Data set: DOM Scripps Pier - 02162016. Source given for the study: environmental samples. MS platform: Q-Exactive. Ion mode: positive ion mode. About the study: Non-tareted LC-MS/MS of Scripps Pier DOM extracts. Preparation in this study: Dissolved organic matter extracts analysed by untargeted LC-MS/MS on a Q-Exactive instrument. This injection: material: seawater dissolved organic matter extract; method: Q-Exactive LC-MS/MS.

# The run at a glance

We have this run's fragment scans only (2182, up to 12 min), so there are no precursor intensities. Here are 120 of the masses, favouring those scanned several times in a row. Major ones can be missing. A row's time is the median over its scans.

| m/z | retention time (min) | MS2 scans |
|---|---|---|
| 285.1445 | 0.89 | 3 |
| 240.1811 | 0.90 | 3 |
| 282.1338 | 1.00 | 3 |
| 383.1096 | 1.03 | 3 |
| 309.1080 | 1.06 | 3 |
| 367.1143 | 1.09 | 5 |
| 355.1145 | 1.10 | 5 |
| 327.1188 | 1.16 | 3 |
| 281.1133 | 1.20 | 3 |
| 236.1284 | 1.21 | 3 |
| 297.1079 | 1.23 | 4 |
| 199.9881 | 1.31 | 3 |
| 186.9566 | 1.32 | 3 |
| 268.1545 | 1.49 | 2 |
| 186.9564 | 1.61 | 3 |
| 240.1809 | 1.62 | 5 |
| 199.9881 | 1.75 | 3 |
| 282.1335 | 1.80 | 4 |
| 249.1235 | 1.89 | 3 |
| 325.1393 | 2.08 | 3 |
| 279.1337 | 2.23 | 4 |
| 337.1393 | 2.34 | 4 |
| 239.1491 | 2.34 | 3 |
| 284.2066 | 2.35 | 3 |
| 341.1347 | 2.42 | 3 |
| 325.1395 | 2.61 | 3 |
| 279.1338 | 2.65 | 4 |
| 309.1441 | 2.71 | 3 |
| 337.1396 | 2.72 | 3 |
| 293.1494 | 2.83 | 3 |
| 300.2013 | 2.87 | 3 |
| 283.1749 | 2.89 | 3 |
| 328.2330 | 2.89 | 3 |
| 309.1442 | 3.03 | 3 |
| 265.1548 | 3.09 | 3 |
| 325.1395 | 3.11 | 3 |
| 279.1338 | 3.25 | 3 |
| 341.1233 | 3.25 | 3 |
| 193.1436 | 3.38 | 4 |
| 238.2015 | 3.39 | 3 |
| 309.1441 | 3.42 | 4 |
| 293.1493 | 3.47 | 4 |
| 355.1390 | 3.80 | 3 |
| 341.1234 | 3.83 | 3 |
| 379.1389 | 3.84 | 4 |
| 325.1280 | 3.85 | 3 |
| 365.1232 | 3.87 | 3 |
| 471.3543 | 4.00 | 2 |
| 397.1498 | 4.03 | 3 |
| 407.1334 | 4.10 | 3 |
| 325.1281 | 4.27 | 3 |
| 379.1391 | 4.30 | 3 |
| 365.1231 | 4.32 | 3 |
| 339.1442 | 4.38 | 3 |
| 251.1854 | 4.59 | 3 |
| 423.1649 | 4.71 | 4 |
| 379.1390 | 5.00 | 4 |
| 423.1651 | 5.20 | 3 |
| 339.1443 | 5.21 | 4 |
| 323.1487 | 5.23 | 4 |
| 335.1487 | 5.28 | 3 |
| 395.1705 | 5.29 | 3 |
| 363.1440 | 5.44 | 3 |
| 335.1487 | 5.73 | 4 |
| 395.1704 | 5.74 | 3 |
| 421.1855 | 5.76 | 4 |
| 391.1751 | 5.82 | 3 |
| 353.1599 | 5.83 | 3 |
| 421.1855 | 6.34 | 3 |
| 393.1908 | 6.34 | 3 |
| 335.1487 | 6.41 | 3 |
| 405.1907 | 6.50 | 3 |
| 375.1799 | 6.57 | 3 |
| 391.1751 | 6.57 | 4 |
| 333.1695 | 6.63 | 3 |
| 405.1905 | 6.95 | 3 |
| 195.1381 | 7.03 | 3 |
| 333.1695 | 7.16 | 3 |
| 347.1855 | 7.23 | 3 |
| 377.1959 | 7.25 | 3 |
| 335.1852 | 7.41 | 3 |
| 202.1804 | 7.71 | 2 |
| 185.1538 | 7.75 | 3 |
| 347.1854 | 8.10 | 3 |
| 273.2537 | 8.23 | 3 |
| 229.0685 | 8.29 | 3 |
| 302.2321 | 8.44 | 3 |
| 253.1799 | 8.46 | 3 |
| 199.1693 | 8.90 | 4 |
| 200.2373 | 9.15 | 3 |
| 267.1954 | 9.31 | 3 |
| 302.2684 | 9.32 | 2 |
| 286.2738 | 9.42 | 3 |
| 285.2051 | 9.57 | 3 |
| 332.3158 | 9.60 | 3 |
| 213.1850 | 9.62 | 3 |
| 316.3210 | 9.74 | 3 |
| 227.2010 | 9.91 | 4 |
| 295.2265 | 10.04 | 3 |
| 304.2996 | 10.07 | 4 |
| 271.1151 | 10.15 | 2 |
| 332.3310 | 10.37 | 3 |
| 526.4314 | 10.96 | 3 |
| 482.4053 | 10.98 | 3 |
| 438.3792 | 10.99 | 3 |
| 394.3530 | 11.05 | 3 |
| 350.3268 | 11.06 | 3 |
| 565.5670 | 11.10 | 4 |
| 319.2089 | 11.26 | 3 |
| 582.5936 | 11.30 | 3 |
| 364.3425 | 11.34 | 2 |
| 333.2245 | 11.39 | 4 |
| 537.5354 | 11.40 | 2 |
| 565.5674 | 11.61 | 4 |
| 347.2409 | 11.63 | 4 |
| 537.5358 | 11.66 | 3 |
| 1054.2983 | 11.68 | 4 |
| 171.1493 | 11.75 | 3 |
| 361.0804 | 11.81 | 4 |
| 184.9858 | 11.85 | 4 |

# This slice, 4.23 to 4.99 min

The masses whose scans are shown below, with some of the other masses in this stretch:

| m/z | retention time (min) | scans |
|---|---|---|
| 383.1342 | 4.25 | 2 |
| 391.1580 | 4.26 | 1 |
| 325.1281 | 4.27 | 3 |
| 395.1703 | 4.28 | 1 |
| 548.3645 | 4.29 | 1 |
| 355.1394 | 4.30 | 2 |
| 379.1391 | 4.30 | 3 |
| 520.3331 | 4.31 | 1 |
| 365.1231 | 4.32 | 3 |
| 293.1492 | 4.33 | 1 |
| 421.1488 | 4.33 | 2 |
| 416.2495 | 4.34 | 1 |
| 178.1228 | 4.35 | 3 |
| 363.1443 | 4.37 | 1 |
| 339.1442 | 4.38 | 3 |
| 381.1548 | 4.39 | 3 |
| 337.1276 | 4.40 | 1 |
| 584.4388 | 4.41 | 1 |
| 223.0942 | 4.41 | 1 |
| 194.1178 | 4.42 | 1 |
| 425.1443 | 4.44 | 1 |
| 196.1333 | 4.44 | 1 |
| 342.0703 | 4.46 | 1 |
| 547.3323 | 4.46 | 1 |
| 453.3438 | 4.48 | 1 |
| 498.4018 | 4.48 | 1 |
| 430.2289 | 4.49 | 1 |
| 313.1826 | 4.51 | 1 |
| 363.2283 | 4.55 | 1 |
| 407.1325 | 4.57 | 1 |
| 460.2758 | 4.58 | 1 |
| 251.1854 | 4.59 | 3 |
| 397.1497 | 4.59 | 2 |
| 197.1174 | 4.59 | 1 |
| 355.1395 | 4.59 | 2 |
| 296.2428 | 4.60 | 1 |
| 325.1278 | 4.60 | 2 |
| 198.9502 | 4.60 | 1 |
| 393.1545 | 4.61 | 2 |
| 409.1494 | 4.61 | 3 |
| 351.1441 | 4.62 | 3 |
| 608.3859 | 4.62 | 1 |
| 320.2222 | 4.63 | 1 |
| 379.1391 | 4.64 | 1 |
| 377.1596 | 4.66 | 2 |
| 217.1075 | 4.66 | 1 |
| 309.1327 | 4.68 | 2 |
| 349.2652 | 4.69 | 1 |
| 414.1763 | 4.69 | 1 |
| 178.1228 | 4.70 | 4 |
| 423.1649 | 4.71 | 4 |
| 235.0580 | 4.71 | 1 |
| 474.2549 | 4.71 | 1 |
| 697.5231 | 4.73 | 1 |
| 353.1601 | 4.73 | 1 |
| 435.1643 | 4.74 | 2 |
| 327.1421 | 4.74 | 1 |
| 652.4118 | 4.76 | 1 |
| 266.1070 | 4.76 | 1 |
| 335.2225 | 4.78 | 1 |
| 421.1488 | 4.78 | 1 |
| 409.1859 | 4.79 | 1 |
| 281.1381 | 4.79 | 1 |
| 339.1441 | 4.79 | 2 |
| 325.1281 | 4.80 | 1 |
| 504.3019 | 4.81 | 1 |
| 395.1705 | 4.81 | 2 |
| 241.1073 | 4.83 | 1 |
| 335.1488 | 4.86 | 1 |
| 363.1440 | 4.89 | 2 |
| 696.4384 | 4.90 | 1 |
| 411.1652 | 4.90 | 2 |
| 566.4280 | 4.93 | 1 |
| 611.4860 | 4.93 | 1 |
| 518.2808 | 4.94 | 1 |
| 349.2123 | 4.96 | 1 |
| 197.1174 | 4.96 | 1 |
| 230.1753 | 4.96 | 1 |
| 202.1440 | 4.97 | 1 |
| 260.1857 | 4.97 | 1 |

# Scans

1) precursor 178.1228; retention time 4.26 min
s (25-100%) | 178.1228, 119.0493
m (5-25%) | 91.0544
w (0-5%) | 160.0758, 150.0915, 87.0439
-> Composition C11H16NO+; not identified further. Confidence 0.99.
Peak assignments:
  91.0544 C7H7+ (loss of C4H9NO)
  119.0493 C8H7O+ (loss of C3H9N)
  178.1228 precursor
Possible structures for C11H16NO [M]+ (probability):
  trimethyl(phenacyl)azanium, C[N+](C)(C)CC(=O)c1ccccc1 19%
  [(E)-2-(4-hydroxyphenyl)ethenyl]-trimethylazanium, C[N+](C)(C)C=Cc1ccc(O)cc1 6%
  trimethyl-(4-methylbenzoyl)azanium, Cc1ccc(C(=O)[N+](C)(C)C)cc1 6%
  (2-formylphenyl)methyl-trimethylazanium, C[N+](C)(C)Cc1ccccc1C=O 4%
  something else 65%

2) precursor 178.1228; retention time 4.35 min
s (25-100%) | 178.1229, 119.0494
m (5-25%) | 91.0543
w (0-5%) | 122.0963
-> Composition C11H16NO+; not identified further. Confidence 0.99.
Peak assignments:
  91.0543 C7H7+ (loss of C4H9NO)
  119.0494 C8H7O+ (loss of C3H9N)
  178.1229 precursor

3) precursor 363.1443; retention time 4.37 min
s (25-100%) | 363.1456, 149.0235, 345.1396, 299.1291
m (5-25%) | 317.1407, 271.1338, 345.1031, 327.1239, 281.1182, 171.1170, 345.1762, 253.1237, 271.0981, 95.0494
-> Composition C19H23O7+; not identified further. May be an in-source fragment. Confidence 0.99.
Peak assignments:
  95.0494 C6H7O+
  149.0235 C8H5O3+
  171.1170 C13H15+
  253.1237 C17H17O2+
  271.1338 C17H19O3+ (loss of C2H4O4)
  281.1182 C18H17O3+
  299.1291 C18H19O4+ (loss of CH2O2 + H2O)
  327.1239 C19H19O5+ (loss of 2 H2O)
  363.1456 precursor

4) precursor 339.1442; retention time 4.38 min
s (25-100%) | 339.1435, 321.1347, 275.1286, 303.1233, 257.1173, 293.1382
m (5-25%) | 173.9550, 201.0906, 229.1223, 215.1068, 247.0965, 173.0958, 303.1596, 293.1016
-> C17H23O7+; most likely C17H22O7 as [M+H]+. No structure assigned. Confidence 0.94.
Peak assignments:
  173.0958 C12H13O+
  201.0906 C13H13O2+
  215.1068 C14H15O2+
  229.1223 C15H17O2+
  247.0965 C14H15O4+ (loss of C3H8O3)
  257.1173 C16H17O3+
  275.1286 C16H19O4+ (loss of CH2O2 + H2O)
  293.1016 C15H17O6+ (loss of C2H6O)
  293.1382 C16H21O5+ (loss of CH2O2)
  303.1233 C17H19O5+ (loss of 2 H2O)
  321.1347 C17H21O6+ (loss of H2O)
  339.1435 precursor

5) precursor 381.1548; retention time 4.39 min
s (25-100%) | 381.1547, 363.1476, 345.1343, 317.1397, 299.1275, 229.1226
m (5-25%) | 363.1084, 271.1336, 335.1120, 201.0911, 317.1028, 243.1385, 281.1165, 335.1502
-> C19H25O8+; most likely C19H24O8 as [M+H]+. No structure assigned. Confidence 0.96.
Peak assignments:
  201.0911 C13H13O2+
  229.1226 C15H17O2+
  243.1385 C16H19O2+
  271.1336 C17H19O3+
  299.1275 C18H19O4+
  317.1028 C17H17O6+
  317.1397 C18H21O5+ (loss of CH2O2 + H2O)
  335.1120 C17H19O7+ (loss of C2H6O)
  335.1502 C18H23O6+ (loss of CH2O2)
  345.1343 C19H21O6+ (loss of 2 H2O)
  381.1547 precursor

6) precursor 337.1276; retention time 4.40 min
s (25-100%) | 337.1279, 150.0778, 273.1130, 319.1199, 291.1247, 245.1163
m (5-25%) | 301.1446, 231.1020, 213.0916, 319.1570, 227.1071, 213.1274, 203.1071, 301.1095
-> Composition C17H21O7+; not identified further. A better scan would help confirm this. Confidence 0.96.
Peak assignments:
  203.1071 C13H15O2+
  213.0916 C14H13O2+
  213.1274 C15H17O+
  227.1071 C15H15O2+
  231.1020 C14H15O3+
  273.1130 C16H17O4+ (loss of CH2O2 + H2O)
  337.1279 precursor

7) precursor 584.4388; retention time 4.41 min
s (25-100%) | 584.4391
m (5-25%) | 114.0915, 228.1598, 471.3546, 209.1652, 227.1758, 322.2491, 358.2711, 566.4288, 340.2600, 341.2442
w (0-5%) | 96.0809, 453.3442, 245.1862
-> Likely NCCCCCC(=O)NCCCCCC(=O)NCCCCCC(=O)NCCCCCC(=O)NCCCCCC(=O)O (C30H57N5O6, [M+H]+). Confidence 0.80. Class: Fatty Acyls.
Peak assignments:
  96.0809 C6H10N+
  114.0915 C6H12NO+ (piece *C(=O)CCCCCN)
  209.1652 C12H21N2O+
  227.1758 C12H23N2O2+ (piece *C(=O)CCCCCNC(=O)CCCCCN)
  228.1598 C12H22NO3+ (piece *CCCCCC(=O)NCCCCCC(=O)O)
  245.1862 C12H25N2O3+ (piece *NCCCCCC(=O)NCCCCCC(=O)O)
  322.2491 C18H32N3O2+
  340.2600 C18H34N3O3+ (piece *C(=O)CCCCCNC(=O)CCCCCNC(=O)CCCCCN)
  341.2442 C18H33N2O4+ (piece *CCCCCC(=O)NCCCCCC(=O)NCCCCCC(=O)O)
  358.2711 C18H36N3O4+ (piece *NCCCCCC(=O)NCCCCCC(=O)NCCCCCC(=O)O)
  453.3442 C24H45N4O4+ (piece *C(=O)CCCCCNC(=O)CCCCCNC(=O)CCCCCNC(=O)CCCCCN)
  471.3546 C24H47N4O5+ (piece *NCCCCCC(=O)NCCCCCC(=O)NCCCCCC(=O)NCCCCCC(=O)O)
  566.4288 C30H56N5O5+ (loss of H2O)
  584.4391 precursor
Possible structures for C30H57N5O6 [M+H]+ (probability):
  NCCCCCC(=O)NCCCCCC(=O)NCCCCCC(=O)NCCCCCC(=O)NCCCCCC(=O)O 80%
  something else 20%

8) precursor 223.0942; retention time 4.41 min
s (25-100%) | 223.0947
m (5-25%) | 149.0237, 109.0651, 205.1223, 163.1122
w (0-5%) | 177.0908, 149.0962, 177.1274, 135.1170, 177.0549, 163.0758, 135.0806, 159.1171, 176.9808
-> Ion formula probably C10H16NaO4+.

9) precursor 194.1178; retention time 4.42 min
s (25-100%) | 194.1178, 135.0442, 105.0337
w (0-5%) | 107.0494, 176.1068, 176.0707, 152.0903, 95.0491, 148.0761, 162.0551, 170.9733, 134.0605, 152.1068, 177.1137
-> Composition C11H16NO2+; not identified further. Confidence 0.99.
Peak assignments:
  105.0337 C7H5O+ (loss of C4H11NO)
  107.0494 C7H7O+ (loss of C4H9NO)
  135.0442 C8H7O2+ (loss of C3H9N)
  176.1068 C11H14NO+ (loss of H2O)
  194.1178 precursor

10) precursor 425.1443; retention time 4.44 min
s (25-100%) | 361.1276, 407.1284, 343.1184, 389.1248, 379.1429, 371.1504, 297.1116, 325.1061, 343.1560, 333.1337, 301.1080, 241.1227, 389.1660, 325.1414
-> Likely calcium adduct ion: CaC14H29N2O10+. Confidence 0.57.

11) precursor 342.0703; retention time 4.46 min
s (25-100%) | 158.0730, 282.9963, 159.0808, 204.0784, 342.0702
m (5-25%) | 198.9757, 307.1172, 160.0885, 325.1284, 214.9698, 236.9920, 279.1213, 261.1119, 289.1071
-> Ion formula probably C15H21BrNO3+. Confidence 0.65.
Peak assignments:
  158.0730 C11H10O+•
  159.0808 C11H11O+
  160.0885 C11H12O+•
  198.9757 C8H8BrO+
  204.0784 C12H12O3+•
  214.9698 C8H8BrO2+
  236.9920 C11H10BrO+
  282.9963 C12H12BrO3+ (loss of C3H9N)
  342.0702 precursor

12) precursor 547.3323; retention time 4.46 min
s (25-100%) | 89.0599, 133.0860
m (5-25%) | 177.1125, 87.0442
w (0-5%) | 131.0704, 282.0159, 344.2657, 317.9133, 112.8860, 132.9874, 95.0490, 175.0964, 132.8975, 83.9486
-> Likely dodecaethylene glycol, OCCOCCOCCOCCOCCOCCOCCOCCOCCOCCOCCOCCO (C24H50O13, [M+H]+). Confidence 0.84. Class: Organooxygen compounds.
Peak assignments:
  87.0442 C4H7O2+
  89.0599 C4H9O2+ (piece *CCOCCO)
  133.0860 C6H13O3+ (piece *CCOCCOCCO)
  177.1125 C8H17O4+ (piece *CCOCCOCCOCCO)
Possible structures for C24H50O13 [M+H]+ (probability):
  dodecaethylene glycol, OCCOCCOCCOCCOCCOCCOCCOCCOCCOCCOCCOCCO 84%
  something else 16%

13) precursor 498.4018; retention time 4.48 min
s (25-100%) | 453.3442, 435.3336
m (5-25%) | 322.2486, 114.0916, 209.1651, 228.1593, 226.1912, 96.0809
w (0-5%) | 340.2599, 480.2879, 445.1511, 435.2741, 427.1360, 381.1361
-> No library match. No formula scored well. Neutral losses: C2H7N to 453.3442. Small ions: 114.0916 C6H12NO+, 96.0809 C6H10N+.

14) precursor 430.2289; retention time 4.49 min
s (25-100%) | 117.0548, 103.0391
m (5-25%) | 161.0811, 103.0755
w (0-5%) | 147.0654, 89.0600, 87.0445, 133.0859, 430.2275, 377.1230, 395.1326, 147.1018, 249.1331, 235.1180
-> Likely COC(=O)COCCOCCOCCOCCOCCOCCOCC(=O)O (C17H32O11, [M+NH4]+). Confidence 0.74. Class: Carboxylic acids and derivatives.
Peak assignments:
  89.0600 C4H9O2+
  103.0391 C4H7O3+
  103.0755 C5H11O2+
  117.0548 C5H9O3+ (piece *CCOCC(=O)OC)
  147.0654 C6H11O4+
  161.0811 C7H13O4+ (piece *CCOCCOCC(=O)OC)
  430.2275 precursor
Possible structures for C17H32O11 [M+NH4]+ (probability):
  COC(=O)COCCOCCOCCOCCOCCOCCOCC(=O)O 74%
  something else 26%

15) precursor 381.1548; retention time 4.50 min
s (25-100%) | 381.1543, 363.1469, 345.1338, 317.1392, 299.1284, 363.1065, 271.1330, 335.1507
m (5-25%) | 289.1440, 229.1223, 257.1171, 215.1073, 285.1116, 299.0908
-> C19H25O8+; most likely C19H24O8 as [M+H]+. No structure assigned. Confidence 0.95.
Peak assignments:
  215.1073 C14H15O2+
  229.1223 C15H17O2+
  257.1171 C16H17O3+
  271.1330 C17H19O3+
  285.1116 C17H17O4+
  289.1440 C17H21O4+ (loss of C2H4O4)
  299.0908 C17H15O5+
  299.1284 C18H19O4+
  317.1392 C18H21O5+ (loss of CH2O2 + H2O)
  335.1507 C18H23O6+ (loss of CH2O2)
  345.1338 C19H21O6+ (loss of 2 H2O)
  381.1543 precursor

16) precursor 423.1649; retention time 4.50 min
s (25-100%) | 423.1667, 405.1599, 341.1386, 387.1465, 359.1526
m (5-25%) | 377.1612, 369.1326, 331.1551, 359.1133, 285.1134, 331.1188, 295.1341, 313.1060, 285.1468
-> C21H27O9+; most likely C21H26O9 as [M+H]+. No structure assigned. Confidence 0.91. Class: Prenol lipids.
Peak assignments:
  285.1134 C17H17O4+
  295.1341 C19H19O3+
  331.1188 C18H19O6+ (loss of C3H8O3)
  331.1551 C19H23O5+ (loss of C2H4O4)
  341.1386 C20H21O5+
  359.1133 C19H19O7+
  369.1326 C21H21O6+ (loss of 3 H2O)
  377.1612 C20H25O7+ (loss of CH2O2)
  423.1667 precursor

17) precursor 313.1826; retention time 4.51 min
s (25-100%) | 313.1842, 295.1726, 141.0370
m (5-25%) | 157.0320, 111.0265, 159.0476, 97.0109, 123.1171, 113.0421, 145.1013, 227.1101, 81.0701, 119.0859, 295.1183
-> Ion formula probably C17H29O3S+. A better scan would help confirm this. Confidence 0.79.
Peak assignments:
  81.0701 C6H9+
  97.0109 C5H5S+
  111.0265 C6H7S+
  113.0421 C6H9S+
  119.0859 C9H11+
  123.1171 C9H15+
  141.0370 C7H9OS+
  145.1013 C11H13+
  157.0320 C7H9O2S+
  159.0476 C7H11O2S+
  227.1101 C12H19O2S+ (loss of C5H10O)
  295.1726 C17H27O2S+ (loss of H2O)
  313.1842 precursor

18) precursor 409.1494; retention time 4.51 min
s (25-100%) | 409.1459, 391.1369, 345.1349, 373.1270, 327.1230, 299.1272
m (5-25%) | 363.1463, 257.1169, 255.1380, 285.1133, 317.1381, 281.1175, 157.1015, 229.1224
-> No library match. No formula scored well. Small ions: 157.1015 C12H13+.

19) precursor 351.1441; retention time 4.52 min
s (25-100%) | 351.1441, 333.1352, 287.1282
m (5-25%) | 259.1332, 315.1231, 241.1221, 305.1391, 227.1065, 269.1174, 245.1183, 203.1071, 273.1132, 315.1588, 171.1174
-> C18H23O7+; most likely C18H22O7 as [M+H]+. No structure assigned. Confidence 0.91.
Peak assignments:
  171.1174 C13H15+
  203.1071 C13H15O2+
  227.1065 C15H15O2+
  241.1221 C16H17O2+
  245.1183 C15H17O3+
  259.1332 C16H19O3+ (loss of C2H4O4)
  269.1174 C17H17O3+
  273.1132 C16H17O4+ (loss of C2H6O3)
  287.1282 C17H19O4+ (loss of CH2O2 + H2O)
  305.1391 C17H21O5+ (loss of CH2O2)
  315.1231 C18H19O5+ (loss of 2 H2O)
  351.1441 precursor

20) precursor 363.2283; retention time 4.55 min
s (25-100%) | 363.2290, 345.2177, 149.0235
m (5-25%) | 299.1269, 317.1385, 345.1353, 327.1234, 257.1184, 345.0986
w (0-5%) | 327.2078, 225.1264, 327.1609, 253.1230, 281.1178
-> Ion formula probably C20H31N2O4+. Confidence 0.72.
Peak assignments:
  149.0235 C8H5O3+
  253.1230 C17H17O2+
  327.2078 C20H27N2O2+ (loss of 2 H2O)
  345.2177 C20H29N2O3+ (loss of H2O)
  363.2290 precursor

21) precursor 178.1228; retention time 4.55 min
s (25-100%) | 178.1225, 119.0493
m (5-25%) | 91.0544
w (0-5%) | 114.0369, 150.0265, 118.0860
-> Composition C11H16NO+; not identified further. Confidence 1.00.
Peak assignments:
  91.0544 C7H7+ (loss of C4H9NO)
  119.0493 C8H7O+ (loss of C3H9N)
  178.1225 precursor
Possible structures for C11H16NO [M]+ (probability):
  trimethyl(phenacyl)azanium, C[N+](C)(C)CC(=O)c1ccccc1 28%
  (2-formylphenyl)methyl-trimethylazanium, C[N+](C)(C)Cc1ccccc1C=O 18%
  [(E)-2-(4-hydroxyphenyl)ethenyl]-trimethylazanium, C[N+](C)(C)C=Cc1ccc(O)cc1 13%
  trimethyl-(4-methylbenzoyl)azanium, Cc1ccc(C(=O)[N+](C)(C)C)cc1 5%
  something else 36%

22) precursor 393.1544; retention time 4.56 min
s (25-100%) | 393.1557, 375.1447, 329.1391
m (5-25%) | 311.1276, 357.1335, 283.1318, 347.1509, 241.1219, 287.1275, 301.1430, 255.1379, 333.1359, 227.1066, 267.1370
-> C20H25O8+; most likely C20H24O8 as [M+H]+. No structure assigned. Confidence 0.87.
Peak assignments:
  227.1066 C15H15O2+
  241.1219 C16H17O2+
  255.1379 C17H19O2+
  287.1275 C17H19O4+
  301.1430 C18H21O4+ (loss of C2H4O4)
  311.1276 C19H19O4+
  329.1391 C19H21O5+ (loss of CH2O2 + H2O)
  347.1509 C19H23O6+ (loss of CH2O2)
  357.1335 C20H21O6+ (loss of 2 H2O)
  375.1447 C20H23O7+ (loss of H2O)
  393.1557 precursor

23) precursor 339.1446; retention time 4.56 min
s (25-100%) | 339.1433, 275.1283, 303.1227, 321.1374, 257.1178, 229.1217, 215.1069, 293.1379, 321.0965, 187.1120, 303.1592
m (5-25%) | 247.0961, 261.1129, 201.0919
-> C17H23O7+; most likely C17H22O7 as [M+H]+. No structure assigned. Confidence 0.94.
Peak assignments:
  187.1120 C13H15O+
  201.0919 C13H13O2+
  215.1069 C14H15O2+
  229.1217 C15H17O2+
  247.0961 C14H15O4+ (loss of C3H8O3)
  257.1178 C16H17O3+
  261.1129 C15H17O4+ (loss of C2H6O3)
  275.1283 C16H19O4+ (loss of CH2O2 + H2O)
  293.1379 C16H21O5+ (loss of CH2O2)
  303.1227 C17H19O5+ (loss of 2 H2O)
  339.1433 precursor

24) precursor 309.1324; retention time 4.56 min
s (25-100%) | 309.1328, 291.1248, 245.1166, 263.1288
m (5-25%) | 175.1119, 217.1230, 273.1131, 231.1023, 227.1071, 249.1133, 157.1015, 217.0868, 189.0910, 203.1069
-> Composition C16H21O6+; not identified further. Confidence 1.00.
Peak assignments:
  157.1015 C12H13+
  175.1119 C12H15O+
  189.0910 C12H13O2+
  203.1069 C13H15O2+
  217.0868 C13H13O3+ (loss of C3H8O3)
  217.1230 C14H17O2+ (loss of C2H4O4)
  227.1071 C15H15O2+
  231.1023 C14H15O3+ (loss of C2H6O3)
  245.1166 C15H17O3+ (loss of CH2O2 + H2O)
  249.1133 C14H17O4+ (loss of C2H4O2)
  263.1288 C15H19O4+ (loss of CH2O2)
  273.1131 C16H17O4+ (loss of 2 H2O)
  309.1328 precursor

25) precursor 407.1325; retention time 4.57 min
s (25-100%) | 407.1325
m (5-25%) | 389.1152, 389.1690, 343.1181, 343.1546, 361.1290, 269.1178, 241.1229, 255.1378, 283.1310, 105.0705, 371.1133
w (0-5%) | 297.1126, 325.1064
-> Ion formula probably C20H23O9+. A better scan would help confirm this. Confidence 0.77.
Peak assignments:
  105.0705 C8H9+
  241.1229 C16H17O2+
  255.1378 C17H19O2+
  269.1178 C17H17O3+
  297.1126 C18H17O4+
  325.1064 C19H17O5+
  343.1181 C19H19O6+ (loss of CH2O2 + H2O)
  361.1290 C19H21O7+ (loss of CH2O2)
  371.1133 C20H19O7+ (loss of 2 H2O)
  407.1325 precursor

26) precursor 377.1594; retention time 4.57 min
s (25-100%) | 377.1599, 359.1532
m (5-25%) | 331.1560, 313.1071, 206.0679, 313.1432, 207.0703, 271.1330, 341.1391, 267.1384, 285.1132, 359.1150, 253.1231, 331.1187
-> C20H25O7+; most likely C20H24O7 as [M+H]+. No structure assigned. Confidence 0.84.
Peak assignments:
  253.1231 C17H17O2+
  267.1384 C18H19O2+
  271.1330 C17H19O3+
  285.1132 C17H17O4+ (loss of C3H8O3)
  313.1071 C18H17O5+
  313.1432 C19H21O4+ (loss of CH2O2 + H2O)
  331.1187 C18H19O6+ (loss of C2H6O)
  341.1391 C20H21O5+ (loss of 2 H2O)
  377.1599 precursor
Possible structures for C20H24O7 [M+H]+ (probability):
  Ailanthone, C=C1C(O)C2(O)OCC34C(CC5C(C)=CC(=O)C(O)C5(C)C23)OC(=O)CC14 45%
  something else 55%

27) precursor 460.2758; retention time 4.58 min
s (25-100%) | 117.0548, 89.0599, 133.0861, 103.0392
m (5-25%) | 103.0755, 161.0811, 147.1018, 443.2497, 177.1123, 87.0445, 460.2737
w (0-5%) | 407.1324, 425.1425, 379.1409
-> Likely COC(=O)COCCOCCOCCOCCOCCOCCOCCOCCO (C19H38O11, [M+NH4]+). Confidence 0.72. Class: Carboxylic acids and derivatives.
Peak assignments:
  87.0445 C4H7O2+
  89.0599 C4H9O2+ (piece *CCOCCO)
  103.0392 C4H7O3+
  103.0755 C5H11O2+
  117.0548 C5H9O3+
  133.0861 C6H13O3+ (piece *CCOCCOCCO)
  147.1018 C7H15O3+
  161.0811 C7H13O4+
  177.1123 C8H17O4+ (piece *CCOCCOCCOCCO)
  443.2497 C19H39O11+ (loss of NH3)
  460.2737 precursor
Possible structures for C19H38O11 [M+NH4]+ (probability):
  COC(=O)COCCOCCOCCOCCOCCOCCOCCOCCO 72%
  O=C(O)CCOCCOCCOCCOCCOCCOCCOCCOCCO 5%
  something else 23%

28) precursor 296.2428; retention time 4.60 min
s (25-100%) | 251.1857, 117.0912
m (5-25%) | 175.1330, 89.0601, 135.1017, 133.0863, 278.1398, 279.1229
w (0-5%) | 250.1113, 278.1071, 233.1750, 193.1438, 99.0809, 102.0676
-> [M+NH4]+ of C14H30O5; best candidate, uncertain: CCOCC(C)OCC(C)OCC(C)OCC(C)O. Confidence 0.60. Class: Organooxygen compounds.
Peak assignments:
  89.0601 C4H9O2+
  117.0912 C6H13O2+
  133.0863 C6H13O3+
  135.1017 C6H15O3+
  251.1857 C12H27O5+ (loss of C2H7N)
Possible structures for C14H30O5 [M+NH4]+ (probability):
  CCOCC(C)OCC(C)OCC(C)OCC(C)O 60%
  2-[2-[2-(2-ethoxypropoxy)propoxy]propoxy]propan-1-ol, CCOC(C)COC(C)COC(C)COC(C)CO 6%
  something else 34%

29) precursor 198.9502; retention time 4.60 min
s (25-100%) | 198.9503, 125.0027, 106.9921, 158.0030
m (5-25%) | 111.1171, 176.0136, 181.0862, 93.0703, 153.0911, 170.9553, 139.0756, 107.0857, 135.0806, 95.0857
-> Ion formula probably C6H4BrN2O+. Another ion of the same compound would help confirm this. Much of the strong signal is not assigned to this ion.

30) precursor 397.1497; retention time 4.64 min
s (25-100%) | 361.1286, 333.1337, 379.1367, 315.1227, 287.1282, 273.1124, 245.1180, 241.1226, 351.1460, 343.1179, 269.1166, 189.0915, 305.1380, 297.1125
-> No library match. No formula scored well. Neutral losses: 2 H2O to 361.1286, 3 H2O to 343.1179, CH2O2 + H2O to 333.1337.

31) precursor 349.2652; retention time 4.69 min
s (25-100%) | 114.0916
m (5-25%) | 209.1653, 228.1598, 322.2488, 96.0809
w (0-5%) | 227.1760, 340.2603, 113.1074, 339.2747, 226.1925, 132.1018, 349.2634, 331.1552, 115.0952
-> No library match. No formula scored well. Small ions: 114.0916 C6H12NO+, 96.0809 C6H10N+.

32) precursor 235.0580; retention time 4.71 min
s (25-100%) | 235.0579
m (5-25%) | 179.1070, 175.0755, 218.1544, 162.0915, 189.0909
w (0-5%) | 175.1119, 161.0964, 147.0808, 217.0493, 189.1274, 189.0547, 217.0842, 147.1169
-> Composition C10H12NaO5+; not identified further. Another ion of the same compound would help confirm this.

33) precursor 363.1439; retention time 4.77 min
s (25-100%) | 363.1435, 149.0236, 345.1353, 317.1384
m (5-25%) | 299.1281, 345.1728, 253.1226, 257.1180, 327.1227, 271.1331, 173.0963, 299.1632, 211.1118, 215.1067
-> Composition C19H23O7+; not identified further. Confidence 0.99.
Peak assignments:
  149.0236 C8H5O3+
  173.0963 C12H13O+
  211.1118 C15H15O+
  215.1067 C14H15O2+
  253.1226 C17H17O2+
  257.1180 C16H17O3+
  271.1331 C17H19O3+ (loss of C2H4O4)
  299.1281 C18H19O4+ (loss of CH2O2 + H2O)
  317.1384 C18H21O5+ (loss of CH2O2)
  327.1227 C19H19O5+ (loss of 2 H2O)
  363.1435 precursor

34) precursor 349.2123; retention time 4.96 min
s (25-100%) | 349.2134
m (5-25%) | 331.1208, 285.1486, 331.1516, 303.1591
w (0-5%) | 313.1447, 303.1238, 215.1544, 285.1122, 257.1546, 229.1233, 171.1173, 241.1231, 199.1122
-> Likely calcium adduct ion: CaC13H33N4O4+. Confidence 0.56.

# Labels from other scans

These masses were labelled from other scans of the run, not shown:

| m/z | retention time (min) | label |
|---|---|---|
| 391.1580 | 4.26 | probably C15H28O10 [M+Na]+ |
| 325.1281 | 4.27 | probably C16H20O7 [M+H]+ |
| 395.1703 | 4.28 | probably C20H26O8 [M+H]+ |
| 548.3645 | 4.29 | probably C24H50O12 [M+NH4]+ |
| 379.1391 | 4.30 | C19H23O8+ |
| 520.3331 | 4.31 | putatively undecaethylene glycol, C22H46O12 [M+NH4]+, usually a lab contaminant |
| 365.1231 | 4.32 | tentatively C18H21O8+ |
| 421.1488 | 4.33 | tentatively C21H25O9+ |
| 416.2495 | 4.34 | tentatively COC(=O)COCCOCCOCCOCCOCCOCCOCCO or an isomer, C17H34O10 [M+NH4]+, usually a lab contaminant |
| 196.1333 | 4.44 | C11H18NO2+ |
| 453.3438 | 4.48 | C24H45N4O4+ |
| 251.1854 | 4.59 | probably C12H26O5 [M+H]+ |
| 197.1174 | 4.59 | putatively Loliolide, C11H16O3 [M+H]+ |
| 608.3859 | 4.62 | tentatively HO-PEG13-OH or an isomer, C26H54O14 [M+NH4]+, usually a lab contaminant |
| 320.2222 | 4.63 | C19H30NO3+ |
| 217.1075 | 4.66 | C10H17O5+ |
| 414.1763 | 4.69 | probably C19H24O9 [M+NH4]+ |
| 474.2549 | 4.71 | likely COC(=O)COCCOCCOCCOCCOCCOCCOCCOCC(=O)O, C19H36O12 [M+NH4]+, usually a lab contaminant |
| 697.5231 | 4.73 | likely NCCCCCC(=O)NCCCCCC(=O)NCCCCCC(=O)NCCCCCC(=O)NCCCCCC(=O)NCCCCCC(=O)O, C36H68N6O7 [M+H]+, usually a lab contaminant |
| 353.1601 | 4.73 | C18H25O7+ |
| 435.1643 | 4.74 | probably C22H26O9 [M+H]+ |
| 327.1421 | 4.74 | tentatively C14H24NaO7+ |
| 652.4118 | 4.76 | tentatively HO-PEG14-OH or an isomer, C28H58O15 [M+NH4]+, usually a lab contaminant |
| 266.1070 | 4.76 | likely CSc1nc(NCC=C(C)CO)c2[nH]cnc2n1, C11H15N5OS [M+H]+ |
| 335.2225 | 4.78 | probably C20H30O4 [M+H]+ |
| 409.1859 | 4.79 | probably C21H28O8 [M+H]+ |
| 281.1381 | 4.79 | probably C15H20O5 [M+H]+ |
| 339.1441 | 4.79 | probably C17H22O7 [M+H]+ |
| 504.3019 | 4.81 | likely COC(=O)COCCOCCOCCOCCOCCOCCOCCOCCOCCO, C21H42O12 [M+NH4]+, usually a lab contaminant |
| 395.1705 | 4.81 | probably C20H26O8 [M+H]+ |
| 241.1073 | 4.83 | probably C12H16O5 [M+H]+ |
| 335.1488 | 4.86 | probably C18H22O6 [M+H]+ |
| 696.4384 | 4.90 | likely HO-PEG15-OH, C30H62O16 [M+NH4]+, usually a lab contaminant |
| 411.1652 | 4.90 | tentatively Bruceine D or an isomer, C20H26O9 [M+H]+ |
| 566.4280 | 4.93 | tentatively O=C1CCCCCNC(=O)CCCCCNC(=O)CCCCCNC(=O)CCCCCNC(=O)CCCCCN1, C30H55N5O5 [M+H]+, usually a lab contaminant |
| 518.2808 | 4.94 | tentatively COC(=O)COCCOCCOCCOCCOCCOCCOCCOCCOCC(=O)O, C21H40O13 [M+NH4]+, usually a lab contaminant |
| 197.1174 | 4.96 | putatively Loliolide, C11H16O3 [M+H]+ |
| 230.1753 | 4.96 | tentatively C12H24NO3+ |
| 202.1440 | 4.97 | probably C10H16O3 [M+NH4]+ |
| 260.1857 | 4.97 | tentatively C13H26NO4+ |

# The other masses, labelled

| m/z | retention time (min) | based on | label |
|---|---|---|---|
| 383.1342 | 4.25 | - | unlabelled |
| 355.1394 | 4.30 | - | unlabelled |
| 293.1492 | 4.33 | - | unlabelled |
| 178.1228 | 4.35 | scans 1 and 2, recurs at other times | C11H16NO+ (perhaps background, or a peak's tail) |
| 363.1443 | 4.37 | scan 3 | C19H23O7+ |
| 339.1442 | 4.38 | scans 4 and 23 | probably C17H22O7 [M+H]+ |
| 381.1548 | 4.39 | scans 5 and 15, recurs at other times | probably C19H24O8 [M+H]+ (perhaps background, or a peak's tail) |
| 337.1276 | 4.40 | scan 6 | probably C17H21O7+ |
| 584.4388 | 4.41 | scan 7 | likely NCCCCCC(=O)NCCCCCC(=O)NCCCCCC(=O)NCCCCCC(=O)NCCCCCC(=O)O, C30H57N5O6 [M+H]+, usually a lab contaminant |
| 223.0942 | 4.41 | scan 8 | tentatively C10H16NaO4+ |
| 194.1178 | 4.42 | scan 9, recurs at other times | C11H16NO2+ (perhaps background, or a peak's tail) |
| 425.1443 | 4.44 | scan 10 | probably a calcium adduct ion |
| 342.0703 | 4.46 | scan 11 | tentatively C15H21BrNO3+ |
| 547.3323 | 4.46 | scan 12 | likely dodecaethylene glycol, C24H50O13 [M+H]+, usually a lab contaminant |
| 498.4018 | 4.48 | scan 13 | unlabelled |
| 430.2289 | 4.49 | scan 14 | likely COC(=O)COCCOCCOCCOCCOCCOCCOCC(=O)O, C17H32O11 [M+NH4]+, usually a lab contaminant |
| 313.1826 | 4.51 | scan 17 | tentatively C17H29O3S+ |
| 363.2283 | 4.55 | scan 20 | tentatively C20H31N2O4+ |
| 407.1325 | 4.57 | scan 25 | tentatively C20H23O9+ |
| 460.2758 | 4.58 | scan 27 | likely COC(=O)COCCOCCOCCOCCOCCOCCOCCOCCO, C19H38O11 [M+NH4]+, usually a lab contaminant |
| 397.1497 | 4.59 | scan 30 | unlabelled |
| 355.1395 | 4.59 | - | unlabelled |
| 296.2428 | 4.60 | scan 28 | tentatively CCOCC(C)OCC(C)OCC(C)OCC(C)O, C14H30O5 [M+NH4]+, usually a lab contaminant |
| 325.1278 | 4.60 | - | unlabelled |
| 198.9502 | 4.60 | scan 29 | tentatively C6H4BrN2O+ (the spectrum may be mixed) |
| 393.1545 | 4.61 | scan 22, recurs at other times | probably C20H24O8 [M+H]+ (perhaps background, or a peak's tail) |
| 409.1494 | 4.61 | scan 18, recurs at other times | unlabelled (perhaps background, or a peak's tail) |
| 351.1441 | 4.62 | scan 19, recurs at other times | probably C18H22O7 [M+H]+ (perhaps background, or a peak's tail) |
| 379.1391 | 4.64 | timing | probably [M+H-H2O]+ of the molecule that gives 414.1763 (C19H24O9) |
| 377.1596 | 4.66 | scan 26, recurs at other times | probably C20H24O7 [M+H]+ (perhaps background, or a peak's tail) |
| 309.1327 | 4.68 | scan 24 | C16H21O6+ |
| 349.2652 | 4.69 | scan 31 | unlabelled |
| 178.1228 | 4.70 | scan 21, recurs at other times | C11H16NO+ (perhaps background, or a peak's tail) |
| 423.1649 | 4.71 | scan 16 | probably C21H26O9 [M+H]+ |
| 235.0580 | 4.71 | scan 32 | probably C10H12NaO5+ |
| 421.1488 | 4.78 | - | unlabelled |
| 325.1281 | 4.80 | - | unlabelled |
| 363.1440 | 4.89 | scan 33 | C19H23O7+ |
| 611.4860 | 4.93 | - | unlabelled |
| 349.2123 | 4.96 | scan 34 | probably a calcium adduct ion |

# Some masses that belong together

- At 4.69 min, 2 masses probably come from one molecule, C19H24O9: 414.1763 [M+NH4]+ and 379.1391 [M+H-H2O]+.